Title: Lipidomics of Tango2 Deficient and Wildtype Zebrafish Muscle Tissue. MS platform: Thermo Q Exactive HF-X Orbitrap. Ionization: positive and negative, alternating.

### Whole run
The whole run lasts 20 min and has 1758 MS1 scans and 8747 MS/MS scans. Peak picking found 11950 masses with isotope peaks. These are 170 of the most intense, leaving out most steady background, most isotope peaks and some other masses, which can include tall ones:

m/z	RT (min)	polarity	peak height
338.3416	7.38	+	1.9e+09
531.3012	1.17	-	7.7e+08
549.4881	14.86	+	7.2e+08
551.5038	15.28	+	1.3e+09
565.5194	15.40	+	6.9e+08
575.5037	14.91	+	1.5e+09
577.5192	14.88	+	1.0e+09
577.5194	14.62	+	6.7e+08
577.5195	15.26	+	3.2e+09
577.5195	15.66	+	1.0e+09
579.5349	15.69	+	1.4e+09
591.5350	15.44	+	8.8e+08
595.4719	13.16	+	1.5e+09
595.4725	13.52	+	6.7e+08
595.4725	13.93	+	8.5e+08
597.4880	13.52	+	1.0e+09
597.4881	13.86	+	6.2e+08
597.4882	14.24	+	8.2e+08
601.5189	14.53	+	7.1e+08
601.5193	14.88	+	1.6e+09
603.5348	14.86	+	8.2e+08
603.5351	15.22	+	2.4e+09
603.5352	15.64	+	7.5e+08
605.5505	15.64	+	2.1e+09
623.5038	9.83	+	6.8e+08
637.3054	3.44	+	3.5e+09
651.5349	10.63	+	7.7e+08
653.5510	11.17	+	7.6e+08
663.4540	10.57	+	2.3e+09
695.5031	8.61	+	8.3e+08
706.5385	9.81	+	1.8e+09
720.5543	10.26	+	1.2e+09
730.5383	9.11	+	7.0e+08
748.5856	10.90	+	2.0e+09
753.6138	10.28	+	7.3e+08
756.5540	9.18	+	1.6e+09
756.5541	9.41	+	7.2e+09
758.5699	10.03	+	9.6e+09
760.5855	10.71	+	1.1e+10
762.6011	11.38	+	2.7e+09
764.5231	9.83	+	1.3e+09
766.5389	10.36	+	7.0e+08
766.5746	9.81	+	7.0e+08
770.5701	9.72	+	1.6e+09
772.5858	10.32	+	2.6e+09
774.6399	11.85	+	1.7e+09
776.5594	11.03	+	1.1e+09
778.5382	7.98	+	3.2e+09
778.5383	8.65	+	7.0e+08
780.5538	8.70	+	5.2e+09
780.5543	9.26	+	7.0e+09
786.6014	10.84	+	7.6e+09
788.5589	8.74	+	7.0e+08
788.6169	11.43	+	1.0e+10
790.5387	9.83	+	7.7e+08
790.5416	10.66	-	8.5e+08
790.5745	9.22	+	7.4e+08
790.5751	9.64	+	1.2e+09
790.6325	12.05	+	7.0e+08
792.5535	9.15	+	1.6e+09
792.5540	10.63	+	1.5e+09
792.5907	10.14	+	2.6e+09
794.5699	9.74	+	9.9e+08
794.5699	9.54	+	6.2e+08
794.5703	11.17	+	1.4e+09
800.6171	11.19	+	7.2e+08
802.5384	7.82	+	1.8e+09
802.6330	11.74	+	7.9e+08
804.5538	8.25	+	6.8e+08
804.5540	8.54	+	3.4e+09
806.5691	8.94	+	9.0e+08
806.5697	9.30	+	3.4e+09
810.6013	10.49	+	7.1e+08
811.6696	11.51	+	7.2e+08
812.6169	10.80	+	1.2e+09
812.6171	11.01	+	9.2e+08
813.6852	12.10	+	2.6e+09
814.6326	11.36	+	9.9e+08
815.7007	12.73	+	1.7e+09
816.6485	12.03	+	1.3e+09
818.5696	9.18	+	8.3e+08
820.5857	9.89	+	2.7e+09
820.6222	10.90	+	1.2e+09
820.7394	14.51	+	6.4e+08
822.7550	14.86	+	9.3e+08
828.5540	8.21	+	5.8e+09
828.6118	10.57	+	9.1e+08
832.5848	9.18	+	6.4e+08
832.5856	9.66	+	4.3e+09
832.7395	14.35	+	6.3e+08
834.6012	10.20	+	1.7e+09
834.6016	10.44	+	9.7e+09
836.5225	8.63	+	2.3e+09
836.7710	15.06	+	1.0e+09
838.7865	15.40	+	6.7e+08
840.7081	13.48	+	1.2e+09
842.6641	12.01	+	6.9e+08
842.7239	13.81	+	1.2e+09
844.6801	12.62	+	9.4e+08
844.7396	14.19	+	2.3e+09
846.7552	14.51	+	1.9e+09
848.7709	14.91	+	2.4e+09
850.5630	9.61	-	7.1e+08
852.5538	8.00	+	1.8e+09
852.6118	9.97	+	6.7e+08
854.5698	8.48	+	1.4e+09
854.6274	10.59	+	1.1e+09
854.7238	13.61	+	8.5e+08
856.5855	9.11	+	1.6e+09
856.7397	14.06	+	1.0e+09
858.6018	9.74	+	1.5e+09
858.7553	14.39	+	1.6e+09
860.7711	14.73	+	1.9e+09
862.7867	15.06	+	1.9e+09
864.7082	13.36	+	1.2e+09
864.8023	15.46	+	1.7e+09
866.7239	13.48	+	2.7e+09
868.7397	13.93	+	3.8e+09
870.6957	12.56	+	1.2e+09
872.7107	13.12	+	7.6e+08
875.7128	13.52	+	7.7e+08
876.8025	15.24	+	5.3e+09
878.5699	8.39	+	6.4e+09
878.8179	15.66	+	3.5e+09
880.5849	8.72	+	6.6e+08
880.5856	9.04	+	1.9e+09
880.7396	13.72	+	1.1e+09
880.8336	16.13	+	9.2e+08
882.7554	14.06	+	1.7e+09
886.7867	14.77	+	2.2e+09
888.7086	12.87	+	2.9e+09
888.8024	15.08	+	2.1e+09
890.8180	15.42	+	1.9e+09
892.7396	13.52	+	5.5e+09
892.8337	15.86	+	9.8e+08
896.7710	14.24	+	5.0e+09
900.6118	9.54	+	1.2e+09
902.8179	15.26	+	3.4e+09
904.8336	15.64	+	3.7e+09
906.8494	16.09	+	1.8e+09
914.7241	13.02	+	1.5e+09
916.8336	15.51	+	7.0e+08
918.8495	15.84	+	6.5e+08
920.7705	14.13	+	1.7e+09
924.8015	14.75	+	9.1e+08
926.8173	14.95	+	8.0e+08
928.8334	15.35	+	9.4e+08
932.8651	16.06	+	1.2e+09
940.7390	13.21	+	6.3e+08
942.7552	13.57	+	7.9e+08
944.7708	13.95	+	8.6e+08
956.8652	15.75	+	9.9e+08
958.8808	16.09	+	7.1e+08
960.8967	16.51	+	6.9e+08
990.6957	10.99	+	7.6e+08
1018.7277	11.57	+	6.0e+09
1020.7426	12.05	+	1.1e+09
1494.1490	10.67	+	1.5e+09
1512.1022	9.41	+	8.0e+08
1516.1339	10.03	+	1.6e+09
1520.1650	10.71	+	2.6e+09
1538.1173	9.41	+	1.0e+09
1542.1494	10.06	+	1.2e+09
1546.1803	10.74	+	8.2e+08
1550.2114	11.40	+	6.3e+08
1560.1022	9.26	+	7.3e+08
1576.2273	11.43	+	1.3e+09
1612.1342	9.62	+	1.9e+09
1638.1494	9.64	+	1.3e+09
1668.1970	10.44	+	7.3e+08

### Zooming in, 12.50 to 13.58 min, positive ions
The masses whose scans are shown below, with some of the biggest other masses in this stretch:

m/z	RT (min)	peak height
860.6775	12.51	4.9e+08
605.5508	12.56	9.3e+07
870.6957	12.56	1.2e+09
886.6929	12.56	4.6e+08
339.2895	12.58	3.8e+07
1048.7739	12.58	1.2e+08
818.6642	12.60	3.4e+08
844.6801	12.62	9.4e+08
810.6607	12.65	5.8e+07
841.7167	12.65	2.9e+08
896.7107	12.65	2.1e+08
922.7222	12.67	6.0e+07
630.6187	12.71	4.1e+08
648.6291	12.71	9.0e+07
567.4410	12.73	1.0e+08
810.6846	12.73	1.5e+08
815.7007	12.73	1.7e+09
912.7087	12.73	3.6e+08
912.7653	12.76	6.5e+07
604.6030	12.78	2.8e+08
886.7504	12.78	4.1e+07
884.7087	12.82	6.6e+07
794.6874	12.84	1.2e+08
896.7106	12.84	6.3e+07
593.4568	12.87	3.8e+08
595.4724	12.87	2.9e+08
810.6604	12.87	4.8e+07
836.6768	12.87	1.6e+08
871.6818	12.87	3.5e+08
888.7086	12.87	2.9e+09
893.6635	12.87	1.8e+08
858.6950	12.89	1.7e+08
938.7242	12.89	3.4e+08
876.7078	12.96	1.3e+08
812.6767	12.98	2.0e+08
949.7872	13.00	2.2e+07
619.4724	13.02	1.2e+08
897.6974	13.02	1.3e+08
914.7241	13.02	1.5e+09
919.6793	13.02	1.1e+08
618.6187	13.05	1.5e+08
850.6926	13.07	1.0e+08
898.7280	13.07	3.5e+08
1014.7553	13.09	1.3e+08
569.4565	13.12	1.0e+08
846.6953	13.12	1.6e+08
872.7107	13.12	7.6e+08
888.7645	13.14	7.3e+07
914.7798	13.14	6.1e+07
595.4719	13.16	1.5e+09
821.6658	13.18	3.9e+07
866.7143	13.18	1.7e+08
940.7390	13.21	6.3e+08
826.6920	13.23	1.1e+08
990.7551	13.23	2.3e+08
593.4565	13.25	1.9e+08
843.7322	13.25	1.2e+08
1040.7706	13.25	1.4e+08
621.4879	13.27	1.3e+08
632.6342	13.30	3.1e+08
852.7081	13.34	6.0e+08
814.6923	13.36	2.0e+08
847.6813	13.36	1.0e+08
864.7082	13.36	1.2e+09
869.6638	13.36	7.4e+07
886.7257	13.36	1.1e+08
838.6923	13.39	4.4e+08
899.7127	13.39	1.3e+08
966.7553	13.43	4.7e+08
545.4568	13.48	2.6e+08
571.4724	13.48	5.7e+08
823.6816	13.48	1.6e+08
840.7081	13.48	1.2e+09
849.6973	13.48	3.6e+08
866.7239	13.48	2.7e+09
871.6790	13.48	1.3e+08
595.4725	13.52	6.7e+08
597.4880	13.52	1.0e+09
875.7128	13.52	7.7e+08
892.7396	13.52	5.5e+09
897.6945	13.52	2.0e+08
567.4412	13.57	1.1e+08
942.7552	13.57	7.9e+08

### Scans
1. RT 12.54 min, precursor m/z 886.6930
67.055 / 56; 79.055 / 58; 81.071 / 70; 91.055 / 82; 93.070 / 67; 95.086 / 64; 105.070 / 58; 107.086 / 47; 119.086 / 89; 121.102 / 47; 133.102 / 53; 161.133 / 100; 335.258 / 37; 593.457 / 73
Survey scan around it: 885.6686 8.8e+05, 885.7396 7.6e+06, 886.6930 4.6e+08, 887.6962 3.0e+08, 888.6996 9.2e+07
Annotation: Likely formula C57H88O6 ([M+NH4]+, ion C57H92NO6+).
Annotated peaks:
67.055: C5H7+
79.055: C6H7+
81.071: C6H9+
91.055: C7H7+
93.070: C7H9+
95.086: C7H11+
105.070: C8H9+
107.086: C8H11+
119.086: C9H11+
121.102: C9H13+
133.102: C10H13+
161.133: C12H17+
335.258: C21H35O3+
593.457: C39H61O4+

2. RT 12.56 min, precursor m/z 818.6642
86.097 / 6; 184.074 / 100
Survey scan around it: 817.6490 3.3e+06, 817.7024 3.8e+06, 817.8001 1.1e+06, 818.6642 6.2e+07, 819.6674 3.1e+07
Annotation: Likely formula C46H92NO8P ([M+H]+, ion C46H93NO8P+). Likely class: Glycerophospholipids.
Annotated peaks:
86.097: C5H12N+
184.074: C5H15NO4P+

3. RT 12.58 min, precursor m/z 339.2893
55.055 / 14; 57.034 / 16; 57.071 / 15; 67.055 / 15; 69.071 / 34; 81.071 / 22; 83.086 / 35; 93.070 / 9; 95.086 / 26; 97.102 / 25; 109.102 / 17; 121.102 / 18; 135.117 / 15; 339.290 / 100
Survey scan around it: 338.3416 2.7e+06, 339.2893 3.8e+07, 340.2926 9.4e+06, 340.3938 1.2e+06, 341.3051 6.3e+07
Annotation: Likely formula C21H40O4 ([M+H-H2O]+, ion C21H39O3+).
Annotated peaks:
55.055: C4H7+
57.034: C3H5O+
57.071: C4H9+
67.055: C5H7+
69.071: C5H9+
81.071: C6H9+
83.086: C6H11+
93.070: C7H9+
95.086: C7H11+
97.102: C7H13+
109.102: C8H13+
121.102: C9H13+
135.117: C10H15+
339.290: precursor

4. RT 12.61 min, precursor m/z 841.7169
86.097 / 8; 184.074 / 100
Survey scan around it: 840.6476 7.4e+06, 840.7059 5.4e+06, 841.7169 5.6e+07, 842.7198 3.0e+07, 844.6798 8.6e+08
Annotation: Lipid SM 44:2;O2 (C49H97N2O6P, [M+H]+); chains and positions are not fixed.
Annotated peaks:
86.097: C5H12N+
184.074: C5H15NO4P+

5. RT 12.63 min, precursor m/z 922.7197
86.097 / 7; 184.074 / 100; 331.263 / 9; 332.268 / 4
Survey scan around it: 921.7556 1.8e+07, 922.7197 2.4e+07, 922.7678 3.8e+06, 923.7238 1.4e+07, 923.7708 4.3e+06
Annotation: A weak lead: PC 46:5, C54H98NO8P, [M+H]+. The selected precursor is its M+2 isotope peak.

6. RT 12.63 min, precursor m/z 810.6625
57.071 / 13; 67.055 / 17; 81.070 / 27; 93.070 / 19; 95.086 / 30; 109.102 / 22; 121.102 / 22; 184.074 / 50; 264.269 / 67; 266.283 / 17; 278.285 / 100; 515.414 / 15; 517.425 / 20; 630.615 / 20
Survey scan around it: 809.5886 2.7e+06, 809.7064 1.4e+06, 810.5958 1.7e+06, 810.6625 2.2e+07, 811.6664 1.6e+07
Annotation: Precursor ion composition C51H88NO6+; no structure assigned.
Annotated peaks:
57.071: C4H9+
67.055: C5H7+
81.070: C6H9+
93.070: C7H9+
95.086: C7H11+
109.102: C8H13+
121.102: C9H13+
278.285: C19H36N+
630.615: C46H78+•

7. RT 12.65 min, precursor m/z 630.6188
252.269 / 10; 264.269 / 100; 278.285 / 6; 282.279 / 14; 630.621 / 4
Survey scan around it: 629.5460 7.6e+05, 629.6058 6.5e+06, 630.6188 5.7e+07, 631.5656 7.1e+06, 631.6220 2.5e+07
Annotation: Composition C42H80NO2+; not identified further. Likely class: Sphingolipids.
Annotated peaks:
252.269: C17H34N+
264.269: C18H34N+
278.285: C19H36N+
630.621: precursor

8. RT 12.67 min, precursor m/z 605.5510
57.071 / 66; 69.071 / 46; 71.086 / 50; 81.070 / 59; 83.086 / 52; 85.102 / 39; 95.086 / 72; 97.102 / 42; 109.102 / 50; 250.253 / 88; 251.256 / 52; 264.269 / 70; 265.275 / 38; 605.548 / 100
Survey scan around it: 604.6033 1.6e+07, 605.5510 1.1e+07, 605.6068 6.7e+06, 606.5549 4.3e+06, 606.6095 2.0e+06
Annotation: Small ions: 109.102 C8H13+, 97.102 C7H13+, 95.086 C7H11+, 85.102 C6H13+, 83.086 C6H11+, 81.070 C6H9+, 71.086 C5H11+, 69.071 C5H9+, 57.071 C4H9+. No confident formula. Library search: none.

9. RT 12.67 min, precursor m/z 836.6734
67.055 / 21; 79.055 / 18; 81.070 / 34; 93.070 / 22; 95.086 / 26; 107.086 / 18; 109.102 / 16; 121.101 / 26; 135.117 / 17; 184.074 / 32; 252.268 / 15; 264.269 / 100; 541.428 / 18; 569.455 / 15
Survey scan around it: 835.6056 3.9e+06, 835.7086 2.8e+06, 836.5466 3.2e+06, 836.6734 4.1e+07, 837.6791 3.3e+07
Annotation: Small ions: 135.117 C10H15+, 121.101 C9H13+, 109.102 C8H13+, 107.086 C8H11+, 95.086 C7H11+, 93.070 C7H9+, 81.070 C6H9+, 79.055 C6H7+, 67.055 C5H7+. No confident formula. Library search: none.

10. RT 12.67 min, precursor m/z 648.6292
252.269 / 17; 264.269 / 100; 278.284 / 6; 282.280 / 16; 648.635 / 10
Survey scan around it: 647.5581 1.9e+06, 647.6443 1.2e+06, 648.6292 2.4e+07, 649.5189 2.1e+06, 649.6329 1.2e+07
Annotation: Lipid: Cer 18:1;O2/24:1 (C42H81NO3, [M+H]+). Double-bond positions are not determined.
Annotated peaks:
252.269: C17H34N+
264.269: C18H34N+
282.280: C18H36NO+
648.635: precursor

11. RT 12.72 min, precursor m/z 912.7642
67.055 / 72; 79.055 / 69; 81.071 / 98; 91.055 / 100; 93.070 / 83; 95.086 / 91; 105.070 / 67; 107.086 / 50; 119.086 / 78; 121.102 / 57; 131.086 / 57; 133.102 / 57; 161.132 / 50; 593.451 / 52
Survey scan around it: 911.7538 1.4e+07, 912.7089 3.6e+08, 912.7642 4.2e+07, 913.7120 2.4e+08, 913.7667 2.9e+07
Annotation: Ion formula probably C57H102NO7+. The spectrum may be mixed.
Annotated peaks:
67.055: C5H7+
79.055: C6H7+
81.071: C6H9+
91.055: C7H7+
93.070: C7H9+
95.086: C7H11+
105.070: C8H9+
107.086: C8H11+
119.086: C9H11+
121.102: C9H13+
131.086: C10H11+
133.102: C10H13+
161.132: C12H17+

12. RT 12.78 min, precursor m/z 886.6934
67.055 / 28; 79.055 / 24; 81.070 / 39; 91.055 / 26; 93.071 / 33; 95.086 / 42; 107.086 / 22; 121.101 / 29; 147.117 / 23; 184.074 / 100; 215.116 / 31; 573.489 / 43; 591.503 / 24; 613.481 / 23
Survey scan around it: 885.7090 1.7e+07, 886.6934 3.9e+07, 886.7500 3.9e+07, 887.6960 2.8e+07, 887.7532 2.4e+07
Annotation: Small ions: 147.117 C11H15+, 121.101 C9H13+, 107.086 C8H11+, 95.086 C7H11+, 93.071 C7H9+, 91.055 C7H7+, 81.070 C6H9+, 79.055 C6H7+, 67.055 C5H7+. Commonly read as 91.055 (benzyl or tropylium), though other structures fit. No confident formula. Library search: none.

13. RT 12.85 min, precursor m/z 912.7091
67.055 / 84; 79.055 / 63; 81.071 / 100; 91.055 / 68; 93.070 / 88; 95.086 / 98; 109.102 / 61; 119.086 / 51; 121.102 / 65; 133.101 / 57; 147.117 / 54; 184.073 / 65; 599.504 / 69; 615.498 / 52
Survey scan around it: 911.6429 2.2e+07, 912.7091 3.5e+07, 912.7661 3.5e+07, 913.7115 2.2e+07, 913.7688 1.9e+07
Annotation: Small ions: 121.102 C9H13+, 119.086 C9H11+, 109.102 C8H13+, 95.086 C7H11+, 93.070 C7H9+, 91.055 C7H7+, 81.071 C6H9+, 79.055 C6H7+, 67.055 C5H7+. Commonly read as 91.055 (benzyl or tropylium), though other structures fit. No confident formula. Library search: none. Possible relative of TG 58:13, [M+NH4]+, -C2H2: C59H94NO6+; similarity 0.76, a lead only. The spectrum may be mixed.

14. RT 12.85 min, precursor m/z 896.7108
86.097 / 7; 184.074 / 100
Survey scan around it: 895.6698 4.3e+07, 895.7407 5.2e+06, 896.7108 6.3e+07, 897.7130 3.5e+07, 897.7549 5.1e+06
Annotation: Probably PC 44:3, C52H98NO8P, as [M+H]+.
Annotated peaks:
86.097: C5H12N+
184.074: C5H15NO4P+

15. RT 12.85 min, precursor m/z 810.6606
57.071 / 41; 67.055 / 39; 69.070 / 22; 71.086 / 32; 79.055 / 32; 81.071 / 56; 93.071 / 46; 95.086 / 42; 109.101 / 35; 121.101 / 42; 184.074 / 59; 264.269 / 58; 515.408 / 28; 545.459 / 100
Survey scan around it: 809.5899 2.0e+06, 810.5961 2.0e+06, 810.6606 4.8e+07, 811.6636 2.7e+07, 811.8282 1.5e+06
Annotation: Small ions: 121.101 C9H13+, 109.101 C8H13+, 95.086 C7H11+, 93.071 C7H9+, 81.071 C6H9+, 79.055 C6H7+, 71.086 C5H11+, 69.070 C5H9+, 67.055 C5H7+, 57.071 C4H9+. No confident formula. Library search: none.

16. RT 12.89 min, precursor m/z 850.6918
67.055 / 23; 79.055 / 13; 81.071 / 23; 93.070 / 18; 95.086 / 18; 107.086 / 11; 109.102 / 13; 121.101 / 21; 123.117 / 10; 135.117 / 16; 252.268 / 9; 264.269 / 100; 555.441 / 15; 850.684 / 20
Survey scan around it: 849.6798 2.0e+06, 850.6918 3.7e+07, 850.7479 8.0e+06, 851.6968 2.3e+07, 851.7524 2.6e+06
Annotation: Ion formula probably C54H92NO6+.
Annotated peaks:
67.055: C5H7+
79.055: C6H7+
81.071: C6H9+
93.070: C7H9+
95.086: C7H11+
107.086: C8H11+
109.102: C8H13+
121.101: C9H13+
123.117: C9H15+
135.117: C10H15+
264.269: C18H34N+

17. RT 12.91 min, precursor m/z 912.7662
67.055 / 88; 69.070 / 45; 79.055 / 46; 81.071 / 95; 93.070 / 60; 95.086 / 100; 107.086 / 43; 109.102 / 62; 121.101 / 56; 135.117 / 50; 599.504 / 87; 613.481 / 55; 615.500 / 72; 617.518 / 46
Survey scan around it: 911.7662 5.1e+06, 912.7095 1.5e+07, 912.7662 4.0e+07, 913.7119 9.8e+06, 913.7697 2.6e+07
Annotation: Small ions: 135.117 C10H15+, 121.101 C9H13+, 109.102 C8H13+, 107.086 C8H11+, 95.086 C7H11+, 93.070 C7H9+, 81.071 C6H9+, 79.055 C6H7+, 69.070 C5H9+, 67.055 C5H7+. No confident formula. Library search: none.

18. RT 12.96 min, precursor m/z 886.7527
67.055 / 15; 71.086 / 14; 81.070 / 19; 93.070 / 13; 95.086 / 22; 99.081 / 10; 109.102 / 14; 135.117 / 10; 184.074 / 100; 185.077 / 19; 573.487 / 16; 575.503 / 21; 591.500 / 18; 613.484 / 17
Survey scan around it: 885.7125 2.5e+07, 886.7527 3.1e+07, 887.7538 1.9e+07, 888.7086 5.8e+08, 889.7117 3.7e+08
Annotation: Small ions: 109.102 C8H13+, 99.081 C6H11O+, 95.086 C7H11+, 93.070 C7H9+, 81.070 C6H9+, 71.086 C5H11+, 67.055 C5H7+. No confident formula. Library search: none.

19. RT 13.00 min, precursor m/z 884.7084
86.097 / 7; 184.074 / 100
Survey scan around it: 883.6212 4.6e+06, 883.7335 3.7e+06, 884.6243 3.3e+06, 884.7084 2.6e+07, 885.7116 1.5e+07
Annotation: Ion formula probably C51H99NO8P+.
Annotated peaks:
86.097: C5H12N+
184.074: C5H15NO4P+

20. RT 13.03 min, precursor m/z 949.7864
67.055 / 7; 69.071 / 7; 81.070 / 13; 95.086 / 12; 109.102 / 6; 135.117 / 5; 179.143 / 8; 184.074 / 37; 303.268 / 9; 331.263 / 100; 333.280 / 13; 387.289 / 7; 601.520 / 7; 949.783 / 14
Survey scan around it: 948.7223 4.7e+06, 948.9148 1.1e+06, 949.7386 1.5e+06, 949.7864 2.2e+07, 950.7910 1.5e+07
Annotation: Small ions: 109.102 C8H13+, 95.086 C7H11+, 81.070 C6H9+, 69.071 C5H9+, 67.055 C5H7+. No confident formula. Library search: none.

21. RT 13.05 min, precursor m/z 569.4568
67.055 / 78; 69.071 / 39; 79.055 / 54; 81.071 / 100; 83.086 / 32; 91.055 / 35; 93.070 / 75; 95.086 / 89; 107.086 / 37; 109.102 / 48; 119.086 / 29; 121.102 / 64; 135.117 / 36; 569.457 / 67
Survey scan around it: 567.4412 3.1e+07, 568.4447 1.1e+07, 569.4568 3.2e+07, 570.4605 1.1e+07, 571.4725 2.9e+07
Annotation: Ion formula probably C37H61O4+.
Annotated peaks:
67.055: C5H7+
69.071: C5H9+
79.055: C6H7+
81.071: C6H9+
83.086: C6H11+
91.055: C7H7+
93.070: C7H9+
95.086: C7H11+
107.086: C8H11+
109.102: C8H13+
119.086: C9H11+
121.102: C9H13+
135.117: C10H15+
569.457: precursor

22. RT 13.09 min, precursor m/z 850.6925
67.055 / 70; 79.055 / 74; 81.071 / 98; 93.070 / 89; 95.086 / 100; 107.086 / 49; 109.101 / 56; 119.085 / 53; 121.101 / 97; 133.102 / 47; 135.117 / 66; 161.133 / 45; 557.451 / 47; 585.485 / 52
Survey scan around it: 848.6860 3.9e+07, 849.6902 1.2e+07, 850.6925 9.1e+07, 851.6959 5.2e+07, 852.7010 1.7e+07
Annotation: Likely formula C54H88O6 ([M+NH4]+, ion C54H92NO6+). Likely class: Glycerolipids.
Annotated peaks:
67.055: C5H7+
79.055: C6H7+
81.071: C6H9+
93.070: C7H9+
95.086: C7H11+
107.086: C8H11+
109.101: C8H13+
119.085: C9H11+
121.101: C9H13+
133.102: C10H13+
135.117: C10H15+
161.133: C12H17+

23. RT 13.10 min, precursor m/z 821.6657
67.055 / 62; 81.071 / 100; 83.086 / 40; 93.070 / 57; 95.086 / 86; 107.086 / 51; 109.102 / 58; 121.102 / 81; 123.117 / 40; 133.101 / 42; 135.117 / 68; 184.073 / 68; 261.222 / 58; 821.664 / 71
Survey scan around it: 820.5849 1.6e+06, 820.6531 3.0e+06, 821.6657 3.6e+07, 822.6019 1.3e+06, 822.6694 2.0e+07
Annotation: Small ions: 135.117 C10H15+, 133.101 C10H13+, 123.117 C9H15+, 121.102 C9H13+, 109.102 C8H13+, 107.086 C8H11+, 95.086 C7H11+, 93.070 C7H9+, 83.086 C6H11+, 81.071 C6H9+, 67.055 C5H7+. No confident formula. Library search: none.

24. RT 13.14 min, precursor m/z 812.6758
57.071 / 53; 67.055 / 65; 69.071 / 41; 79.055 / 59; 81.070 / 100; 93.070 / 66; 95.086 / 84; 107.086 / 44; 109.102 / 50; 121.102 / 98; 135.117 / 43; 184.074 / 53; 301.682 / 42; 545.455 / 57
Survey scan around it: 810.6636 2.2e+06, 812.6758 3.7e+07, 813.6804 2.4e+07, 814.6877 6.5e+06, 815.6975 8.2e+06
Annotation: Small ions: 135.117 C10H15+, 121.102 C9H13+, 109.102 C8H13+, 107.086 C8H11+, 95.086 C7H11+, 93.070 C7H9+, 81.070 C6H9+, 79.055 C6H7+, 69.071 C5H9+, 67.055 C5H7+, 57.071 C4H9+. No confident formula. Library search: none.

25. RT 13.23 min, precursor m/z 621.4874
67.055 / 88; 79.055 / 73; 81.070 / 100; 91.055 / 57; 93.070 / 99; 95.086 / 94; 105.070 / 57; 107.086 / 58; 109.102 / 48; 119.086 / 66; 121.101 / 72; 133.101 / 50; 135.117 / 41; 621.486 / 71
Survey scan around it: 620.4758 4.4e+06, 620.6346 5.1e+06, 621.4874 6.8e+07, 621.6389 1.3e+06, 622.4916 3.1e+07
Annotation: Small ions: 135.117 C10H15+, 133.101 C10H13+, 121.101 C9H13+, 119.086 C9H11+, 109.102 C8H13+, 107.086 C8H11+, 105.070 C8H9+, 95.086 C7H11+, 93.070 C7H9+, 91.055 C7H7+, 81.070 C6H9+, 79.055 C6H7+, 67.055 C5H7+. Commonly read as 91.055 (benzyl or tropylium), though other structures fit. No confident formula. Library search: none.

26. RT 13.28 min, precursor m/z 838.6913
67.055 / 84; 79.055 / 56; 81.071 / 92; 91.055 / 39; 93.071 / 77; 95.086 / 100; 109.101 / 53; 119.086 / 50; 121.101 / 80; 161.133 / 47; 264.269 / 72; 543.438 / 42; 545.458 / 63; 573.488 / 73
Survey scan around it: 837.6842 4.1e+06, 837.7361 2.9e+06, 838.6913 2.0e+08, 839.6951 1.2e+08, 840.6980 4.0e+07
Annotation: Ion formula probably C53H92NO6+.
Annotated peaks:
67.055: C5H7+
79.055: C6H7+
81.071: C6H9+
91.055: C7H7+
93.071: C7H9+
95.086: C7H11+
109.101: C8H13+
119.086: C9H11+
121.101: C9H13+
161.133: C12H17+
545.458: C35H61O4+
573.488: C37H65O4+

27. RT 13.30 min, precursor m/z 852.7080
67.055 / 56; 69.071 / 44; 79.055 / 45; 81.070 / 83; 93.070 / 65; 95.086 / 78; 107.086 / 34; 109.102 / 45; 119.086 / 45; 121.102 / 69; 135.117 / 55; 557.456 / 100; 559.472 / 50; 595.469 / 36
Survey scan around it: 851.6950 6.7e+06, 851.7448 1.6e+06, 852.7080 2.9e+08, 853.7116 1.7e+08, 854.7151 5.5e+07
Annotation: Level 3: TG 51:7 | C54H90O6 | [M+NH4]+. Sum composition; the individual chains are not resolved.
Annotated peaks:
67.055: C5H7+
69.071: C5H9+
79.055: C6H7+
81.070: C6H9+
93.070: C7H9+
95.086: C7H11+
107.086: C8H11+
109.102: C8H13+
119.086: C9H11+
121.102: C9H13+
135.117: C10H15+

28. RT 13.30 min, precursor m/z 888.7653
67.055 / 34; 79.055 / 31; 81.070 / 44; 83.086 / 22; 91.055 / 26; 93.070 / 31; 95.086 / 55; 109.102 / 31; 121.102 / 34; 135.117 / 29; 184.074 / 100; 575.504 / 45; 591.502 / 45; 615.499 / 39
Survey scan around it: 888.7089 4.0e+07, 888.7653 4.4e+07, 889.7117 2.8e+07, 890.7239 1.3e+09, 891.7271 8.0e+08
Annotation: Small ions: 135.117 C10H15+, 121.102 C9H13+, 109.102 C8H13+, 95.086 C7H11+, 93.070 C7H9+, 91.055 C7H7+, 83.086 C6H11+, 81.070 C6H9+, 79.055 C6H7+, 67.055 C5H7+. Commonly read as 91.055 (benzyl or tropylium), though other structures fit. No confident formula. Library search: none.

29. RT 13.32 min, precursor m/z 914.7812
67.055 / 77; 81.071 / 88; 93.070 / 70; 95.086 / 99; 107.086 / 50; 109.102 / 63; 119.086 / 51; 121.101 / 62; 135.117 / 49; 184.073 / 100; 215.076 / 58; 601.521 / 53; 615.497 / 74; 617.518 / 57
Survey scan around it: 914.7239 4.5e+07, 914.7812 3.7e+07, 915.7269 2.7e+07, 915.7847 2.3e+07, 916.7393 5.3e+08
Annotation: Small ions: 135.117 C10H15+, 121.101 C9H13+, 119.086 C9H11+, 109.102 C8H13+, 107.086 C8H11+, 95.086 C7H11+, 93.070 C7H9+, 81.071 C6H9+, 67.055 C5H7+. No confident formula. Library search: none. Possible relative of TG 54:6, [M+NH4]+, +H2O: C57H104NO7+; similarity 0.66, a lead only. The spectrum may be mixed.

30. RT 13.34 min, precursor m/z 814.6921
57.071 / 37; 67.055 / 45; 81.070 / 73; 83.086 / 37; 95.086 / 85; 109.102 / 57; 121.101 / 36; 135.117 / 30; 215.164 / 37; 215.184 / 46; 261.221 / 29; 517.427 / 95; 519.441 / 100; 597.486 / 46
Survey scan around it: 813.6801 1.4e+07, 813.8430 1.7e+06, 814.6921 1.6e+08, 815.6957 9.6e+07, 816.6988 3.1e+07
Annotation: triacylglycerol; TG 48:5; C51H88O6; [M+NH4]+. Sum composition; the individual chains are not resolved.
Annotated peaks:
57.071: C4H9+
67.055: C5H7+
81.070: C6H9+
83.086: C6H11+
95.086: C7H11+
109.102: C8H13+
121.101: C9H13+
135.117: C10H15+
517.427: C33H57O4+

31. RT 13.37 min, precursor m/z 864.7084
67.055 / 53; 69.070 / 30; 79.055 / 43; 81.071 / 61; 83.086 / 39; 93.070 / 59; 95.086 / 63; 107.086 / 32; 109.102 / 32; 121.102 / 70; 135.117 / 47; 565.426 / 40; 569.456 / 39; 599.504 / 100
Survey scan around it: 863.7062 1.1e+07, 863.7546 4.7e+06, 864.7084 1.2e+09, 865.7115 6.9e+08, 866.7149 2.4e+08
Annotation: Lipid: TG 52:8 (C55H90O6, [M+NH4]+).
Annotated peaks:
67.055: C5H7+
69.070: C5H9+
79.055: C6H7+
81.071: C6H9+
83.086: C6H11+
93.070: C7H9+
95.086: C7H11+
107.086: C8H11+
109.102: C8H13+
121.102: C9H13+
135.117: C10H15+
565.426: C37H57O4+

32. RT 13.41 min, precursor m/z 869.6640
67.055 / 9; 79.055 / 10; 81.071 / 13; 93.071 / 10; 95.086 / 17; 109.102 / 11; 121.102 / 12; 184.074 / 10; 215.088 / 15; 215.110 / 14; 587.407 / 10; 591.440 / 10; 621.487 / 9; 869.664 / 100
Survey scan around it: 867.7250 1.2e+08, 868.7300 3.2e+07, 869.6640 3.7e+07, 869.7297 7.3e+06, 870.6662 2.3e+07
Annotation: Elutes with scan 31, and the two masses fit one molecule, C55H90O6, as [M+NH4]+ there and [M+Na]+ here. Without that clue: Small ions: 121.102 C9H13+, 109.102 C8H13+, 95.086 C7H11+, 93.071 C7H9+, 81.071 C6H9+, 79.055 C6H7+, 67.055 C5H7+. No confident formula. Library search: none.

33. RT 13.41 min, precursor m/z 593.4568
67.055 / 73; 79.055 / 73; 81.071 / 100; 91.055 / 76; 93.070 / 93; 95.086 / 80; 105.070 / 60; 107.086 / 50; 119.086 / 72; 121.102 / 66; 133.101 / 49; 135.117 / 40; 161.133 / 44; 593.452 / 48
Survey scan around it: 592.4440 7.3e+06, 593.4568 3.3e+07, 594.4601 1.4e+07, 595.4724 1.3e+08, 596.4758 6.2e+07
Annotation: Likely formula C39H62O5 ([M+H-H2O]+, ion C39H61O4+).
Annotated peaks:
67.055: C5H7+
79.055: C6H7+
81.071: C6H9+
91.055: C7H7+
93.070: C7H9+
95.086: C7H11+
105.070: C8H9+
107.086: C8H11+
119.086: C9H11+
121.102: C9H13+
133.101: C10H13+
135.117: C10H15+
161.133: C12H17+

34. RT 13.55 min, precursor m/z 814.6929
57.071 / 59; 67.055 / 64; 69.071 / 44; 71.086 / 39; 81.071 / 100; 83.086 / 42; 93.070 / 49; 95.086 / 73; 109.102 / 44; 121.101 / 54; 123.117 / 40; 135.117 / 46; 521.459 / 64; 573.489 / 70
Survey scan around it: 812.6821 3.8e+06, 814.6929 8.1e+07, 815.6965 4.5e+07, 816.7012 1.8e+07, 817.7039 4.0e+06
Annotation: Likely formula C51H88O6 ([M+NH4]+, ion C51H92NO6+).
Annotated peaks:
57.071: C4H9+
67.055: C5H7+
69.071: C5H9+
71.086: C5H11+
81.071: C6H9+
83.086: C6H11+
93.070: C7H9+
95.086: C7H11+
109.102: C8H13+
121.101: C9H13+
123.117: C9H15+
135.117: C10H15+
521.459: C33H61O4+
573.489: C37H65O4+

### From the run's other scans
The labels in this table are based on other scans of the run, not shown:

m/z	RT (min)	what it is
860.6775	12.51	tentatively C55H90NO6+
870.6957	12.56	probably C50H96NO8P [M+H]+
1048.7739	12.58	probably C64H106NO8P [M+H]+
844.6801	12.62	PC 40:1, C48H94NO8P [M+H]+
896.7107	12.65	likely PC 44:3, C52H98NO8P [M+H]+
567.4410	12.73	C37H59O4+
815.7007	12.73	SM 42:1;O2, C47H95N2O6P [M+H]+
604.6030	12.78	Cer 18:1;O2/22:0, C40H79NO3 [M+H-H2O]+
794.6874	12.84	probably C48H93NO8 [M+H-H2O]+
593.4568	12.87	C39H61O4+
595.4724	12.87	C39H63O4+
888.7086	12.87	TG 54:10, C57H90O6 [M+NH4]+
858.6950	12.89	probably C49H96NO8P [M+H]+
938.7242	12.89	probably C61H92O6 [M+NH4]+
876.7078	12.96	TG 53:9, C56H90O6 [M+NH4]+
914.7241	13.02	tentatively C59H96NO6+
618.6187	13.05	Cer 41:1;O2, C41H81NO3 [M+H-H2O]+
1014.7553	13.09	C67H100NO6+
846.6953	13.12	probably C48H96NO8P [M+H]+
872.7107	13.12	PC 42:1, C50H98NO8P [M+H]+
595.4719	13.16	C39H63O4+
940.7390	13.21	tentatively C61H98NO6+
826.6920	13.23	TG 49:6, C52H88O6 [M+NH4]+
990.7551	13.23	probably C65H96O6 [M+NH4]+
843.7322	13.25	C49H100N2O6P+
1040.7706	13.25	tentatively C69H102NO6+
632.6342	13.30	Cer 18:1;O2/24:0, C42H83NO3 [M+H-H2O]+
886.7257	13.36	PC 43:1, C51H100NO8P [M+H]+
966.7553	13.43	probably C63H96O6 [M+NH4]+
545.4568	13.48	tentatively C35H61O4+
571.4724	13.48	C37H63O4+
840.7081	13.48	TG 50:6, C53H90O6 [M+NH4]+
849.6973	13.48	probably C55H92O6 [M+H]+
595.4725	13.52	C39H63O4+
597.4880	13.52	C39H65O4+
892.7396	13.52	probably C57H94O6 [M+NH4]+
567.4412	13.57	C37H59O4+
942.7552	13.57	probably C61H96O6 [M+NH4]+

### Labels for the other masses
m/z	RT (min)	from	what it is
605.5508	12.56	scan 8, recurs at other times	unlabelled (perhaps background, or a peak's tail)
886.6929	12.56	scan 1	probably C57H88O6 [M+NH4]+
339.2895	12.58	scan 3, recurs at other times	probably C21H40O4 [M+H-H2O]+ (perhaps background, or a peak's tail)
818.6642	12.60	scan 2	probably C46H92NO8P [M+H]+
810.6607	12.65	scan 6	C51H88NO6+
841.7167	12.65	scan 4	SM 44:2;O2, C49H97N2O6P [M+H]+
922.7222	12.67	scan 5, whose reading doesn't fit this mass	unlabelled
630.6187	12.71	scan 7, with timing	probably [M+H-H2O]+ of the molecule that gives 648.6291 (Cer 18:1;O2/24:1)
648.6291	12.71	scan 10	Cer 18:1;O2/24:1, C42H81NO3 [M+H]+
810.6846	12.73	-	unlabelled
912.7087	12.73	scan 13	unlabelled
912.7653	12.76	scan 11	tentatively C57H102NO7+ (the spectrum may be mixed)
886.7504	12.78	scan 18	unlabelled
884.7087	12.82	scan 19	tentatively C51H99NO8P+
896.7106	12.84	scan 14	likely PC 44:3, C52H98NO8P [M+H]+
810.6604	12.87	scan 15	unlabelled
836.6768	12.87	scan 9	unlabelled
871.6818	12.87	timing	probably [M+H]+ of the molecule that gives 888.7086 (TG 54:10)
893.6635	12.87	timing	probably [M+Na]+ of the molecule that gives 888.7086 (TG 54:10)
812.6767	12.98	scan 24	unlabelled
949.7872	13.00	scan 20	unlabelled
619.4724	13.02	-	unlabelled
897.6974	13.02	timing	probably [M+H]+ of the molecule that gives 914.7241 (tentatively C59H92O6)
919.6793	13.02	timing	probably [M+Na]+ of the molecule that gives 914.7241 (tentatively C59H92O6)
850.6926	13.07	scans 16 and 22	probably C54H88O6 [M+NH4]+
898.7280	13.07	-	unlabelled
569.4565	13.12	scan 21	tentatively C37H61O4+
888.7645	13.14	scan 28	unlabelled
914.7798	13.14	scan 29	unlabelled
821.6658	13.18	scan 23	unlabelled
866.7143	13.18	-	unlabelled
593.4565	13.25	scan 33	probably C39H62O5 [M+H-H2O]+
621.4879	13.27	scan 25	unlabelled
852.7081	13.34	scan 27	TG 51:7, C54H90O6 [M+NH4]+
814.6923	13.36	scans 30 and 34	TG 48:5, C51H88O6 [M+NH4]+
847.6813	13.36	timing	probably [M+H]+ of the molecule that gives 864.7082 (TG 52:8)
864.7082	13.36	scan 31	TG 52:8, C55H90O6 [M+NH4]+
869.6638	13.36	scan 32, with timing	probably [M+Na]+ of the molecule that gives 864.7082 (TG 52:8)
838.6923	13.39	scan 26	tentatively C53H92NO6+
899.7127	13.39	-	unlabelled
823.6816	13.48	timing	probably [M+H]+ of the molecule that gives 840.7081 (TG 50:6)
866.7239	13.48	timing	probably [M+NH4]+ of the molecule that gives 849.6973 (C55H92O6)
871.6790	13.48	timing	probably [M+Na]+ of the molecule that gives 849.6973 (C55H92O6)
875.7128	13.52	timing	probably [M+H]+ of the molecule that gives 892.7396 (C57H94O6)
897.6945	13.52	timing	probably [M+Na]+ of the molecule that gives 892.7396 (C57H94O6)

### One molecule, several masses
- At 12.71 min, 2 masses probably come from one molecule, Cer 18:1;O2/24:1 (C42H81NO3): 648.6291 [M+H]+ and 630.6187 [M+H-H2O]+.
- At 12.87 min, 3 masses probably come from one molecule, TG 54:10 (C57H90O6): 888.7086 [M+NH4]+, 871.6818 [M+H]+ and 893.6635 [M+Na]+.
- At 13.02 min, 3 masses probably come from one molecule, C59H92O6: 914.7241 [M+NH4]+, 897.6974 [M+H]+ and 919.6793 [M+Na]+.
- At 13.36 min, 3 masses probably come from one molecule, TG 52:8 (C55H90O6): 864.7082 [M+NH4]+, 847.6813 [M+H]+ and 869.6638 [M+Na]+.
- At 13.48 min, 2 masses probably come from one molecule, TG 50:6 (C53H90O6): 840.7081 [M+NH4]+ and 823.6816 [M+H]+.
- At 13.48 min, 3 masses probably come from one molecule, C55H92O6: 849.6973 [M+H]+, 871.6790 [M+Na]+ and 866.7239 [M+NH4]+.
- At 13.52 min, 3 masses probably come from one molecule, C57H94O6: 892.7396 [M+NH4]+, 875.7128 [M+H]+ and 897.6945 [M+Na]+.